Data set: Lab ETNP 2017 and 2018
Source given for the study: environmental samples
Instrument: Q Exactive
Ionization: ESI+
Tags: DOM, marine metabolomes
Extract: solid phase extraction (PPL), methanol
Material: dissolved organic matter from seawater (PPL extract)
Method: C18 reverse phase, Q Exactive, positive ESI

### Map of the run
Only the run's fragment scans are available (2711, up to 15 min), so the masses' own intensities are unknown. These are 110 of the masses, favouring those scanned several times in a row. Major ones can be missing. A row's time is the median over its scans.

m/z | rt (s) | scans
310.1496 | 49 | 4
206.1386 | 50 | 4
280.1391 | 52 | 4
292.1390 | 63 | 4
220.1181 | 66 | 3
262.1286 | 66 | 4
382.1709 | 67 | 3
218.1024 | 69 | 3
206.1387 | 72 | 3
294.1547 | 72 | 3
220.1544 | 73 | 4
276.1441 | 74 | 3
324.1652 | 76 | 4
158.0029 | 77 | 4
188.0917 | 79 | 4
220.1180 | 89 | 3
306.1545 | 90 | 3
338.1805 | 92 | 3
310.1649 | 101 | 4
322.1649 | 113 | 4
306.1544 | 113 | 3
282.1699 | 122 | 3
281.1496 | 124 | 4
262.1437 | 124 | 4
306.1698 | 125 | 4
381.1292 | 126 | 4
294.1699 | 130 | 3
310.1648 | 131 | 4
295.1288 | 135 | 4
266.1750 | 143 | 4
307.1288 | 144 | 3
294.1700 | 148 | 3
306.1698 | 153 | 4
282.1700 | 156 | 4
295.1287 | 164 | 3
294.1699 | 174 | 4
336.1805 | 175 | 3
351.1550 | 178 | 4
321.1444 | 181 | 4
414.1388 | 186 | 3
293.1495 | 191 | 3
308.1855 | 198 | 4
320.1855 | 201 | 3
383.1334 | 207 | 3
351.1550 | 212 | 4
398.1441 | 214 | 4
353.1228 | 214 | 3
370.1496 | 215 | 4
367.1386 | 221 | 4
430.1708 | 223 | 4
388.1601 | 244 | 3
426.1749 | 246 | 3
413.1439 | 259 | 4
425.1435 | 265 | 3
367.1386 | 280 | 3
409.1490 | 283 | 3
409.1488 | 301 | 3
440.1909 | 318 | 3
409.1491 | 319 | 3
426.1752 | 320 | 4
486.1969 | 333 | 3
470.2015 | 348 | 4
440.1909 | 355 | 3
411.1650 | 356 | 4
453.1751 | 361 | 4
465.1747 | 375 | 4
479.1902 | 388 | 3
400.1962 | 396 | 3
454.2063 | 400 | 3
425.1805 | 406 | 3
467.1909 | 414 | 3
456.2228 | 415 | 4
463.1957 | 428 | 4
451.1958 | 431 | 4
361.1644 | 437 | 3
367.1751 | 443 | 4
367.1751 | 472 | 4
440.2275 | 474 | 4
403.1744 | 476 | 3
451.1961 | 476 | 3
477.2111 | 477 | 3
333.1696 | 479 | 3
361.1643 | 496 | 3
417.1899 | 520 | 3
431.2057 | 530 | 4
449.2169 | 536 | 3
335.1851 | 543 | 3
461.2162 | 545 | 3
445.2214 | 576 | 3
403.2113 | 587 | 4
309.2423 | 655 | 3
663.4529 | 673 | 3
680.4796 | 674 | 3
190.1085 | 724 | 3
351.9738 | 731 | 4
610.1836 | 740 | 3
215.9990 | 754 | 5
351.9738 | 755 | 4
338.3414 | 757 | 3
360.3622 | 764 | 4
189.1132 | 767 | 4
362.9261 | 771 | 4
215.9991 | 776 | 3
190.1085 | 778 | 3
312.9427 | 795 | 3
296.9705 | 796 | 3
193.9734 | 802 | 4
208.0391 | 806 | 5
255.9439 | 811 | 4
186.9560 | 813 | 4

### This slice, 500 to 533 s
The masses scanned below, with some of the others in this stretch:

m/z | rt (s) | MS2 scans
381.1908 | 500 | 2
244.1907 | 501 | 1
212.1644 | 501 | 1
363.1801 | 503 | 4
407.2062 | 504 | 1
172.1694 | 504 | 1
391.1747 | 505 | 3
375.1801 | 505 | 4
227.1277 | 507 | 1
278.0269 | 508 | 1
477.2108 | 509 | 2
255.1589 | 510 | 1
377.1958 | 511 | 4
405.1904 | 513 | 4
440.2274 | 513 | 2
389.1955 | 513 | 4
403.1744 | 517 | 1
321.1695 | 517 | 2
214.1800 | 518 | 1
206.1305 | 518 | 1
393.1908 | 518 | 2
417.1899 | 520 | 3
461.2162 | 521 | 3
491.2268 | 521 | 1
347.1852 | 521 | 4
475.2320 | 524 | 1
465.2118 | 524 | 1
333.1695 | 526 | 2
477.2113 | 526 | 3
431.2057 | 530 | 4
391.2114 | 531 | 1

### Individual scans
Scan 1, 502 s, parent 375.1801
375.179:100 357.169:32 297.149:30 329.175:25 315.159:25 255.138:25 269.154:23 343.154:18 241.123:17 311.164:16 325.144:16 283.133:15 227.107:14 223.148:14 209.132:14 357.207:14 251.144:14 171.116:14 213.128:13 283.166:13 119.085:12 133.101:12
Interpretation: Ion formula C21H27O6+; adduct and structure open. Confidence 1.00.
Peak assignments: 375.179: C21H27O6+ (precursor); 357.169: C21H25O5+; 343.154: C20H23O5+; 329.175: C20H25O4+; 325.144: C20H21O4+; 315.159: C19H23O4+; 311.164: C20H23O3+; 297.149: C19H21O3+; 283.133: C18H19O3+; 269.154: C18H21O2+; 255.138: C17H19O2+; 251.144: C18H19O+; 241.123: C16H17O2+; 227.107: C15H15O2+; 223.148: C17H19+; 213.128: C15H17O+; 209.132: C16H17+; 171.116: C13H15+; 133.101: C10H13+; 119.085: C9H11+

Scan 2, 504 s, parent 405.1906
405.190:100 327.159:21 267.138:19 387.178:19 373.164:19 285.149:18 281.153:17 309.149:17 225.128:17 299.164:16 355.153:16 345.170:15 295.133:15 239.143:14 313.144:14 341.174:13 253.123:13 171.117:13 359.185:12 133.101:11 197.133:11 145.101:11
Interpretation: Ion formula C22H29O7+; adduct and structure open. Confidence 1.00.
Peak assignments: 405.190: C22H29O7+ (precursor); 373.164: C21H25O6+; 359.185: C21H27O5+; 355.153: C21H23O5+; 345.170: C20H25O5+; 341.174: C21H25O4+; 327.159: C20H23O4+; 313.144: C19H21O4+; 309.149: C20H21O3+; 299.164: C19H23O3+; 295.133: C19H19O3+; 285.149: C18H21O3+; 281.153: C19H21O2+; 267.138: C18H19O2+; 253.123: C17H17O2+; 239.143: C17H19O+; 225.128: C16H17O+; 197.133: C15H17+; 171.117: C13H15+; 145.101: C11H13+; 133.101: C10H13+

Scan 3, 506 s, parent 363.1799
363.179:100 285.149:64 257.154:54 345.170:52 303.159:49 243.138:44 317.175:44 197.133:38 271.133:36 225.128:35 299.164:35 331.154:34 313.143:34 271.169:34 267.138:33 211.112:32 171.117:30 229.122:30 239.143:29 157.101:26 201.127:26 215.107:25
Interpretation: Ion formula C20H27O6+; adduct and structure open. Confidence 1.00.
Peak assignments: 363.179: C20H27O6+ (precursor); 345.170: C20H25O5+; 331.154: C19H23O5+; 317.175: C19H25O4+; 313.143: C19H21O4+; 303.159: C18H23O4+; 299.164: C19H23O3+; 285.149: C18H21O3+; 271.169: C18H23O2+; 271.133: C17H19O3+; 267.138: C18H19O2+; 257.154: C17H21O2+; 243.138: C16H19O2+; 239.143: C17H19O+; 229.122: C15H17O2+; 225.128: C16H17O+; 215.107: C14H15O2+; 211.112: C15H15O+; 201.127: C14H17O+; 197.133: C15H17+; 171.117: C13H15+; 157.101: C12H13+

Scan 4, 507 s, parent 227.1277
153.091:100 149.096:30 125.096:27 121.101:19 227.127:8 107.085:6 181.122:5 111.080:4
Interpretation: Ion formula C12H19O4+; adduct and structure open. Confidence 1.00.
Peak assignments: 227.127: C12H19O4+ (precursor); 181.122: C11H17O2+; 153.091: C9H13O2+; 149.096: C10H13O+; 125.096: C8H13O+; 121.101: C9H13+; 111.080: C7H11O+; 107.085: C8H11+

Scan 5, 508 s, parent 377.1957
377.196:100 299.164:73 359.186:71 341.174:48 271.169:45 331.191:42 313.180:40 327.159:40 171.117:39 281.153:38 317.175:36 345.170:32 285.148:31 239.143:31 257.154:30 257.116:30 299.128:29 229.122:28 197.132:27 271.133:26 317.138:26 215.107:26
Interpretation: Ion formula C21H29O6+; adduct and structure open. Confidence 1.00.
Peak assignments: 377.196: C21H29O6+ (precursor); 359.186: C21H27O5+; 345.170: C20H25O5+; 341.174: C21H25O4+; 331.191: C20H27O4+; 327.159: C20H23O4+; 317.175: C19H25O4+; 317.138: C18H21O5+; 313.180: C20H25O3+; 299.164: C19H23O3+; 299.128: C18H19O4+; 285.148: C18H21O3+; 281.153: C19H21O2+; 271.169: C18H23O2+; 271.133: C17H19O3+; 257.154: C17H21O2+; 257.116: C16H17O3+; 239.143: C17H19O+; 229.122: C15H17O2+; 215.107: C14H15O2+; 197.132: C15H17+; 171.117: C13H15+

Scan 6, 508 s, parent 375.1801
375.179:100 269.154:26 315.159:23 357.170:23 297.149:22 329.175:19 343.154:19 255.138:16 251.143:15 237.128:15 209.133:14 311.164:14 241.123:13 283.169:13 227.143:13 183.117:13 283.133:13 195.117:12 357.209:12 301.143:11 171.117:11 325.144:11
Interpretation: Ion formula C21H27O6+; adduct and structure open. Confidence 1.00.
Peak assignments: 375.179: C21H27O6+ (precursor); 357.170: C21H25O5+; 343.154: C20H23O5+; 329.175: C20H25O4+; 325.144: C20H21O4+; 315.159: C19H23O4+; 311.164: C20H23O3+; 301.143: C18H21O4+; 297.149: C19H21O3+; 283.169: C19H23O2+; 283.133: C18H19O3+; 269.154: C18H21O2+; 255.138: C17H19O2+; 251.143: C18H19O+; 241.123: C16H17O2+; 237.128: C17H17O+; 227.143: C16H19O+; 209.133: C16H17+; 195.117: C15H15+; 183.117: C14H15+; 171.117: C13H15+

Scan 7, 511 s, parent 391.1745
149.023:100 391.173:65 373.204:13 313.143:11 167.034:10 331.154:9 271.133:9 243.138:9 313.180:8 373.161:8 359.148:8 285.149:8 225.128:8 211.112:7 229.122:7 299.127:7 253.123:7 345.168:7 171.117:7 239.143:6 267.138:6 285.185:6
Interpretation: Ion formula C21H27O7+; adduct and structure open. Confidence 1.00.
Peak assignments: 391.173: C21H27O7+ (precursor); 331.154: C19H23O5+; 313.180: C20H25O3+; 313.143: C19H21O4+; 299.127: C18H19O4+; 285.185: C19H25O2+; 285.149: C18H21O3+; 271.133: C17H19O3+; 267.138: C18H19O2+; 253.123: C17H17O2+; 243.138: C16H19O2+; 239.143: C17H19O+; 229.122: C15H17O2+; 225.128: C16H17O+; 211.112: C15H15O+; 171.117: C13H15+; 167.034: C8H7O4+; 149.023: C8H5O3+

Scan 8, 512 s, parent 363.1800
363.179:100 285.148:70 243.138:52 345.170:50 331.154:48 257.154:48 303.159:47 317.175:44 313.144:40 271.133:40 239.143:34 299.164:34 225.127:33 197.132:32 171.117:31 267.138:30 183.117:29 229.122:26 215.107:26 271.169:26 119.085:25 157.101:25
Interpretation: Ion formula C20H27O6+; adduct and structure open. Confidence 1.00.
Peak assignments: 363.179: C20H27O6+ (precursor); 345.170: C20H25O5+; 331.154: C19H23O5+; 317.175: C19H25O4+; 313.144: C19H21O4+; 303.159: C18H23O4+; 299.164: C19H23O3+; 285.148: C18H21O3+; 271.169: C18H23O2+; 271.133: C17H19O3+; 267.138: C18H19O2+; 257.154: C17H21O2+; 243.138: C16H19O2+; 239.143: C17H19O+; 229.122: C15H17O2+; 225.127: C16H17O+; 215.107: C14H15O2+; 197.132: C15H17+; 183.117: C14H15+; 171.117: C13H15+; 157.101: C12H13+; 119.085: C9H11+

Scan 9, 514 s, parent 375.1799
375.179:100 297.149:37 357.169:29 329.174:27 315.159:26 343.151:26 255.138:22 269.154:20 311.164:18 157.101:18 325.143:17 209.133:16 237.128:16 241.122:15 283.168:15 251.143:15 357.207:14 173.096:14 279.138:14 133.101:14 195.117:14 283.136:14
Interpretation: Ion formula C21H27O6+; adduct and structure open. Confidence 1.00.
Peak assignments: 375.179: C21H27O6+ (precursor); 357.169: C21H25O5+; 329.174: C20H25O4+; 325.143: C20H21O4+; 315.159: C19H23O4+; 311.164: C20H23O3+; 297.149: C19H21O3+; 279.138: C19H19O2+; 269.154: C18H21O2+; 255.138: C17H19O2+; 251.143: C18H19O+; 241.122: C16H17O2+; 237.128: C17H17O+; 209.133: C16H17+; 195.117: C15H15+; 173.096: C12H13O+; 157.101: C12H13+; 133.101: C10H13+

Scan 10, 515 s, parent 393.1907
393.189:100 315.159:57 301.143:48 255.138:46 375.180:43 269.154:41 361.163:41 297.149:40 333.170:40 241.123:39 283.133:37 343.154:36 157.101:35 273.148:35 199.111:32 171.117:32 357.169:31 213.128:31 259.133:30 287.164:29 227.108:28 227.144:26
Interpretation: Likely formula C21H28O7 ([M+H]+, ion C21H29O7+). Confidence 0.84.
Peak assignments: 393.189: C21H29O7+ (precursor); 375.180: C21H27O6+; 361.163: C20H25O6+; 357.169: C21H25O5+; 343.154: C20H23O5+; 333.170: C19H25O5+; 315.159: C19H23O4+; 301.143: C18H21O4+; 297.149: C19H21O3+; 287.164: C18H23O3+; 283.133: C18H19O3+; 273.148: C17H21O3+; 269.154: C18H21O2+; 259.133: C16H19O3+; 255.138: C17H19O2+; 241.123: C16H17O2+; 213.128: C15H17O+; 199.111: C14H15O+; 171.117: C13H15+; 157.101: C12H13+

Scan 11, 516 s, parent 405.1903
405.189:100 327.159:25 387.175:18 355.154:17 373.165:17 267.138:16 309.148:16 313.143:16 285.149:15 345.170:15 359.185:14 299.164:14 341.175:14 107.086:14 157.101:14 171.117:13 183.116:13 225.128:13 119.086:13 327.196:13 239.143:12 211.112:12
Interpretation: Ion formula C22H29O7+; adduct and structure open. Confidence 1.00.
Peak assignments: 405.189: C22H29O7+ (precursor); 373.165: C21H25O6+; 359.185: C21H27O5+; 355.154: C21H23O5+; 345.170: C20H25O5+; 341.175: C21H25O4+; 327.196: C21H27O3+; 327.159: C20H23O4+; 313.143: C19H21O4+; 309.148: C20H21O3+; 299.164: C19H23O3+; 285.149: C18H21O3+; 267.138: C18H19O2+; 239.143: C17H19O+; 225.128: C16H17O+; 211.112: C15H15O+; 183.116: C14H15+; 171.117: C13H15+; 157.101: C12H13+; 119.086: C9H11+; 107.086: C8H11+

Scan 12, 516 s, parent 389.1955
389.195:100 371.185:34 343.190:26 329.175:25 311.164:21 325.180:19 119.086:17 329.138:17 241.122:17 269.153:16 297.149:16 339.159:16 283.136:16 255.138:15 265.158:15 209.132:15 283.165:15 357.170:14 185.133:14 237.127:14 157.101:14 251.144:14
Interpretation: Ion formula C22H29O6+; adduct and structure open. Confidence 1.00.
Peak assignments: 389.195: C22H29O6+ (precursor); 371.185: C22H27O5+; 357.170: C21H25O5+; 343.190: C21H27O4+; 339.159: C21H23O4+; 329.175: C20H25O4+; 329.138: C19H21O5+; 325.180: C21H25O3+; 311.164: C20H23O3+; 297.149: C19H21O3+; 269.153: C18H21O2+; 265.158: C19H21O+; 255.138: C17H19O2+; 251.144: C18H19O+; 241.122: C16H17O2+; 237.127: C17H17O+; 209.132: C16H17+; 185.133: C14H17+; 157.101: C12H13+; 119.086: C9H11+

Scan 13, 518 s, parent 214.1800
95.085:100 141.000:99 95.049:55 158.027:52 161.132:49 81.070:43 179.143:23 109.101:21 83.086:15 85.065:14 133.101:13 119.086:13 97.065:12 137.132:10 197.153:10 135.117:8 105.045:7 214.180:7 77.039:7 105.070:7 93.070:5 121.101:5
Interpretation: Ion formula C12H24NO2+; adduct and structure open. Confidence 0.91.
Peak assignments: 214.180: C12H24NO2+ (precursor); 197.153: C12H21O2+; 179.143: C12H19O+; 161.132: C12H17+; 137.132: C10H17+; 135.117: C10H15+; 133.101: C10H13+; 121.101: C9H13+; 119.086: C9H11+; 109.101: C8H13+; 105.070: C8H9+; 97.065: C6H9O+; 95.085: C7H11+; 95.049: C6H7O+; 93.070: C7H9+; 85.065: C5H9O+; 83.086: C6H11+; 81.070: C6H9+; 77.039: C6H5+

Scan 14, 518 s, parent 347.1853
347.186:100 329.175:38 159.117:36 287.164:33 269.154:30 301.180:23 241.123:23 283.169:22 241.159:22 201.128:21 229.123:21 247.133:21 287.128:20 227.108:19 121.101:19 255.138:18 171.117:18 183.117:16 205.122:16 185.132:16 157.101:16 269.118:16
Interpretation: Ion formula C20H27O5+; adduct and structure open. Confidence 1.00.
Peak assignments: 347.186: C20H27O5+ (precursor); 329.175: C20H25O4+; 301.180: C19H25O3+; 287.164: C18H23O3+; 287.128: C17H19O4+; 283.169: C19H23O2+; 269.154: C18H21O2+; 269.118: C17H17O3+; 255.138: C17H19O2+; 247.133: C15H19O3+; 241.159: C17H21O+; 241.123: C16H17O2+; 229.123: C15H17O2+; 227.108: C15H15O2+; 205.122: C13H17O2+; 201.128: C14H17O+; 185.132: C14H17+; 183.117: C14H15+; 171.117: C13H15+; 159.117: C12H15+; 157.101: C12H13+; 121.101: C9H13+

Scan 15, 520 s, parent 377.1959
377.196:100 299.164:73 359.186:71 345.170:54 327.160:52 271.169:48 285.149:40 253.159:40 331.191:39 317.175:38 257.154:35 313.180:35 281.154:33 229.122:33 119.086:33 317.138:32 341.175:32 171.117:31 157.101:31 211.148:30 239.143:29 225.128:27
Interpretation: Ion formula C21H29O6+; adduct and structure open. Confidence 1.00.
Peak assignments: 377.196: C21H29O6+ (precursor); 359.186: C21H27O5+; 345.170: C20H25O5+; 341.175: C21H25O4+; 331.191: C20H27O4+; 327.160: C20H23O4+; 317.175: C19H25O4+; 317.138: C18H21O5+; 313.180: C20H25O3+; 299.164: C19H23O3+; 285.149: C18H21O3+; 281.154: C19H21O2+; 271.169: C18H23O2+; 257.154: C17H21O2+; 253.159: C18H21O+; 239.143: C17H19O+; 229.122: C15H17O2+; 225.128: C16H17O+; 211.148: C16H19+; 171.117: C13H15+; 157.101: C12H13+; 119.086: C9H11+

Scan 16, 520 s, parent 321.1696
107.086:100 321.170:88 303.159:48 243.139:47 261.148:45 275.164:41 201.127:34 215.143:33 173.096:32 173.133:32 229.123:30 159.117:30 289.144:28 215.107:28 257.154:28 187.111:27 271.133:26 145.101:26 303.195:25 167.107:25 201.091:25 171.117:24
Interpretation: Likely formula C18H24O5 ([M+H]+, ion C18H25O5+). Confidence 0.86.
Peak assignments: 321.170: C18H25O5+ (precursor); 303.159: C18H23O4+; 289.144: C17H21O4+; 275.164: C17H23O3+; 271.133: C17H19O3+; 261.148: C16H21O3+; 257.154: C17H21O2+; 243.139: C16H19O2+; 229.123: C15H17O2+; 215.143: C15H19O+; 215.107: C14H15O2+; 201.127: C14H17O+; 201.091: C13H13O2+; 187.111: C13H15O+; 173.133: C13H17+; 173.096: C12H13O+; 171.117: C13H15+; 167.107: C10H15O2+; 159.117: C12H15+; 145.101: C11H13+; 107.086: C8H11+

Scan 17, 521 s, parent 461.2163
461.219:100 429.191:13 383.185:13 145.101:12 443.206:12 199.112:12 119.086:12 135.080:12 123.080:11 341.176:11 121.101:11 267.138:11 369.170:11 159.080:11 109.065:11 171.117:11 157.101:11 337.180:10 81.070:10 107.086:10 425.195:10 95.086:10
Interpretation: Ion formula C25H33O8+; adduct and structure open. Confidence 0.99.
Peak assignments: 461.219: C25H33O8+ (precursor); 443.206: C25H31O7+; 429.191: C24H29O7+; 425.195: C25H29O6+; 383.185: C23H27O5+; 369.170: C22H25O5+; 337.180: C22H25O3+; 267.138: C18H19O2+; 199.112: C14H15O+; 171.117: C13H15+; 159.080: C11H11O+; 157.101: C12H13+; 145.101: C11H13+; 135.080: C9H11O+; 123.080: C8H11O+; 121.101: C9H13+; 119.086: C9H11+; 109.065: C7H9O+; 107.086: C8H11+; 95.086: C7H11+; 81.070: C6H9+

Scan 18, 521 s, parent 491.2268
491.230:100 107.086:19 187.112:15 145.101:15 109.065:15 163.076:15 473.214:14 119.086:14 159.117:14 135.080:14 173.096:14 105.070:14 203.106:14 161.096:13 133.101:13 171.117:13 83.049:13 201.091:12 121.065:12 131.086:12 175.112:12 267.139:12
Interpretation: Ion formula probably C26H35O9+. Confidence 0.83.
Peak assignments: 491.230: C26H35O9+ (precursor); 267.139: C18H19O2+; 203.106: C13H15O2+; 201.091: C13H13O2+; 187.112: C13H15O+; 175.112: C12H15O+; 173.096: C12H13O+; 171.117: C13H15+; 163.076: C10H11O2+; 161.096: C11H13O+; 159.117: C12H15+; 145.101: C11H13+; 135.080: C9H11O+; 133.101: C10H13+; 131.086: C10H11+; 121.065: C8H9O+; 119.086: C9H11+; 109.065: C7H9O+; 107.086: C8H11+; 105.070: C8H9+; 83.049: C5H7O+
Ranked candidates for C26H34O9 [M+H]+: 0.13 4-Ketoretinoic acid glucuronide, CC(C=CC1=C(C)C(=O)CCC1(C)C)=CC=CC(C)=CC(=O)OC1OC(C(=O)O)C(O)C(O)C1O; 0.06 4-Oxo-9-cis-retinoyl-beta-glucuronide, CC(C=CC1=C(C)CCC(=O)C1(C)C)=CC=CC(C)=CC(=O)OC1OC(C(=O)O)C(O)C(O)C1O; 0.81 other

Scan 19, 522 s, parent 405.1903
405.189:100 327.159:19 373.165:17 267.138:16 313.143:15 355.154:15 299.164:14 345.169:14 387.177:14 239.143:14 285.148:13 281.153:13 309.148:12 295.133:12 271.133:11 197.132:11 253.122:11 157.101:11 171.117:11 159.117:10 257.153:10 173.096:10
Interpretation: Likely formula C22H28O7 ([M+H]+, ion C22H29O7+). Confidence 0.84.
Peak assignments: 405.189: C22H29O7+ (precursor); 373.165: C21H25O6+; 355.154: C21H23O5+; 345.169: C20H25O5+; 327.159: C20H23O4+; 313.143: C19H21O4+; 309.148: C20H21O3+; 299.164: C19H23O3+; 295.133: C19H19O3+; 285.148: C18H21O3+; 281.153: C19H21O2+; 271.133: C17H19O3+; 267.138: C18H19O2+; 257.153: C17H21O2+; 253.122: C17H17O2+; 239.143: C17H19O+; 197.132: C15H17+; 173.096: C12H13O+; 171.117: C13H15+; 159.117: C12H15+; 157.101: C12H13+

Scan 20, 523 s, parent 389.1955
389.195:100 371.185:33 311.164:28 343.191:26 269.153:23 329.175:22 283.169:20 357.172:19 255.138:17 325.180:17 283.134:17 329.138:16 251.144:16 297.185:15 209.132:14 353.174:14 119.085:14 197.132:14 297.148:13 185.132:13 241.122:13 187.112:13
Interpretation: Ion formula C22H29O6+; adduct and structure open. Confidence 1.00.
Peak assignments: 389.195: C22H29O6+ (precursor); 371.185: C22H27O5+; 353.174: C22H25O4+; 343.191: C21H27O4+; 329.175: C20H25O4+; 329.138: C19H21O5+; 325.180: C21H25O3+; 311.164: C20H23O3+; 297.185: C20H25O2+; 297.148: C19H21O3+; 283.169: C19H23O2+; 283.134: C18H19O3+; 269.153: C18H21O2+; 255.138: C17H19O2+; 241.122: C16H17O2+; 209.132: C16H17+; 197.132: C15H17+; 187.112: C13H15O+; 185.132: C14H17+; 119.085: C9H11+

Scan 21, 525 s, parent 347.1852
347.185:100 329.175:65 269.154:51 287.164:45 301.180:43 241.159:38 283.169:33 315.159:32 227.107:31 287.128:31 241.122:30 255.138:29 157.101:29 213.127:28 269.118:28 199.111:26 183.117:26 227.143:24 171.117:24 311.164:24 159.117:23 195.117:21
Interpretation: Ion formula C20H27O5+; adduct and structure open. Confidence 1.00.
Peak assignments: 347.185: C20H27O5+ (precursor); 329.175: C20H25O4+; 315.159: C19H23O4+; 311.164: C20H23O3+; 301.180: C19H25O3+; 287.164: C18H23O3+; 287.128: C17H19O4+; 283.169: C19H23O2+; 269.154: C18H21O2+; 269.118: C17H17O3+; 255.138: C17H19O2+; 241.159: C17H21O+; 241.122: C16H17O2+; 227.143: C16H19O+; 227.107: C15H15O2+; 213.127: C15H17O+; 199.111: C14H15O+; 195.117: C15H15+; 183.117: C14H15+; 171.117: C13H15+; 159.117: C12H15+; 157.101: C12H13+

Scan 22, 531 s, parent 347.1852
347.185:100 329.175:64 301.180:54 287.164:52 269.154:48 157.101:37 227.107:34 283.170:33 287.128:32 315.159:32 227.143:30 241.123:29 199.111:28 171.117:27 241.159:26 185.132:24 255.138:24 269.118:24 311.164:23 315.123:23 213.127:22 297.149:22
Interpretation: Ion formula C20H27O5+; adduct and structure open. Confidence 1.00.
Peak assignments: 347.185: C20H27O5+ (precursor); 329.175: C20H25O4+; 315.159: C19H23O4+; 311.164: C20H23O3+; 301.180: C19H25O3+; 297.149: C19H21O3+; 287.164: C18H23O3+; 287.128: C17H19O4+; 283.170: C19H23O2+; 269.154: C18H21O2+; 269.118: C17H17O3+; 255.138: C17H19O2+; 241.159: C17H21O+; 241.123: C16H17O2+; 227.143: C16H19O+; 227.107: C15H15O2+; 213.127: C15H17O+; 199.111: C14H15O+; 185.132: C14H17+; 171.117: C13H15+; 157.101: C12H13+

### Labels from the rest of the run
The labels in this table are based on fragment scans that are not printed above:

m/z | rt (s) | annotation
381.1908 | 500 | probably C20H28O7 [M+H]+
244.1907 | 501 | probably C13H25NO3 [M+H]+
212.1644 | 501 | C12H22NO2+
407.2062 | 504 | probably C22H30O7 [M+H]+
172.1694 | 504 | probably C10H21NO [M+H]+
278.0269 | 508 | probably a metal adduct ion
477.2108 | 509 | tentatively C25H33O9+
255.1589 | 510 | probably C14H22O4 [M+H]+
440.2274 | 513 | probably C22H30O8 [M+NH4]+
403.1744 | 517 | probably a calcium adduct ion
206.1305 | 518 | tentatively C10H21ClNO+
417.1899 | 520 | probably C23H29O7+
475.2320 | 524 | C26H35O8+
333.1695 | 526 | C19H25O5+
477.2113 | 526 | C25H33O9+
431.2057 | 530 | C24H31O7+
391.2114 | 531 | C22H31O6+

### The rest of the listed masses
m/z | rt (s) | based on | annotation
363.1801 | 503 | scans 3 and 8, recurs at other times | C20H27O6+ (perhaps background, or a peak's tail)
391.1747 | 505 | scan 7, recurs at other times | C21H27O7+ (perhaps background, or a peak's tail)
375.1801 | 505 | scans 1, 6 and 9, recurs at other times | C21H27O6+ (perhaps background, or a peak's tail)
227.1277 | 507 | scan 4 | C12H19O4+
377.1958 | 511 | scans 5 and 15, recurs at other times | C21H29O6+ (perhaps background, or a peak's tail)
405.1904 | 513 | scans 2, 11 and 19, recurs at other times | probably C22H28O7 [M+H]+ (perhaps background, or a peak's tail)
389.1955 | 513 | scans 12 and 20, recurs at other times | C22H29O6+ (perhaps background, or a peak's tail)
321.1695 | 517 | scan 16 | probably C18H24O5 [M+H]+
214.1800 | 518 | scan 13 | C12H24NO2+
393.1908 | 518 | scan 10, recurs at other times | probably C21H28O7 [M+H]+ (perhaps background, or a peak's tail)
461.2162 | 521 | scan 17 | C25H33O8+
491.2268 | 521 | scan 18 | tentatively C26H35O9+
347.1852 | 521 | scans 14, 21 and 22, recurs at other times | C20H27O5+ (perhaps background, or a peak's tail)
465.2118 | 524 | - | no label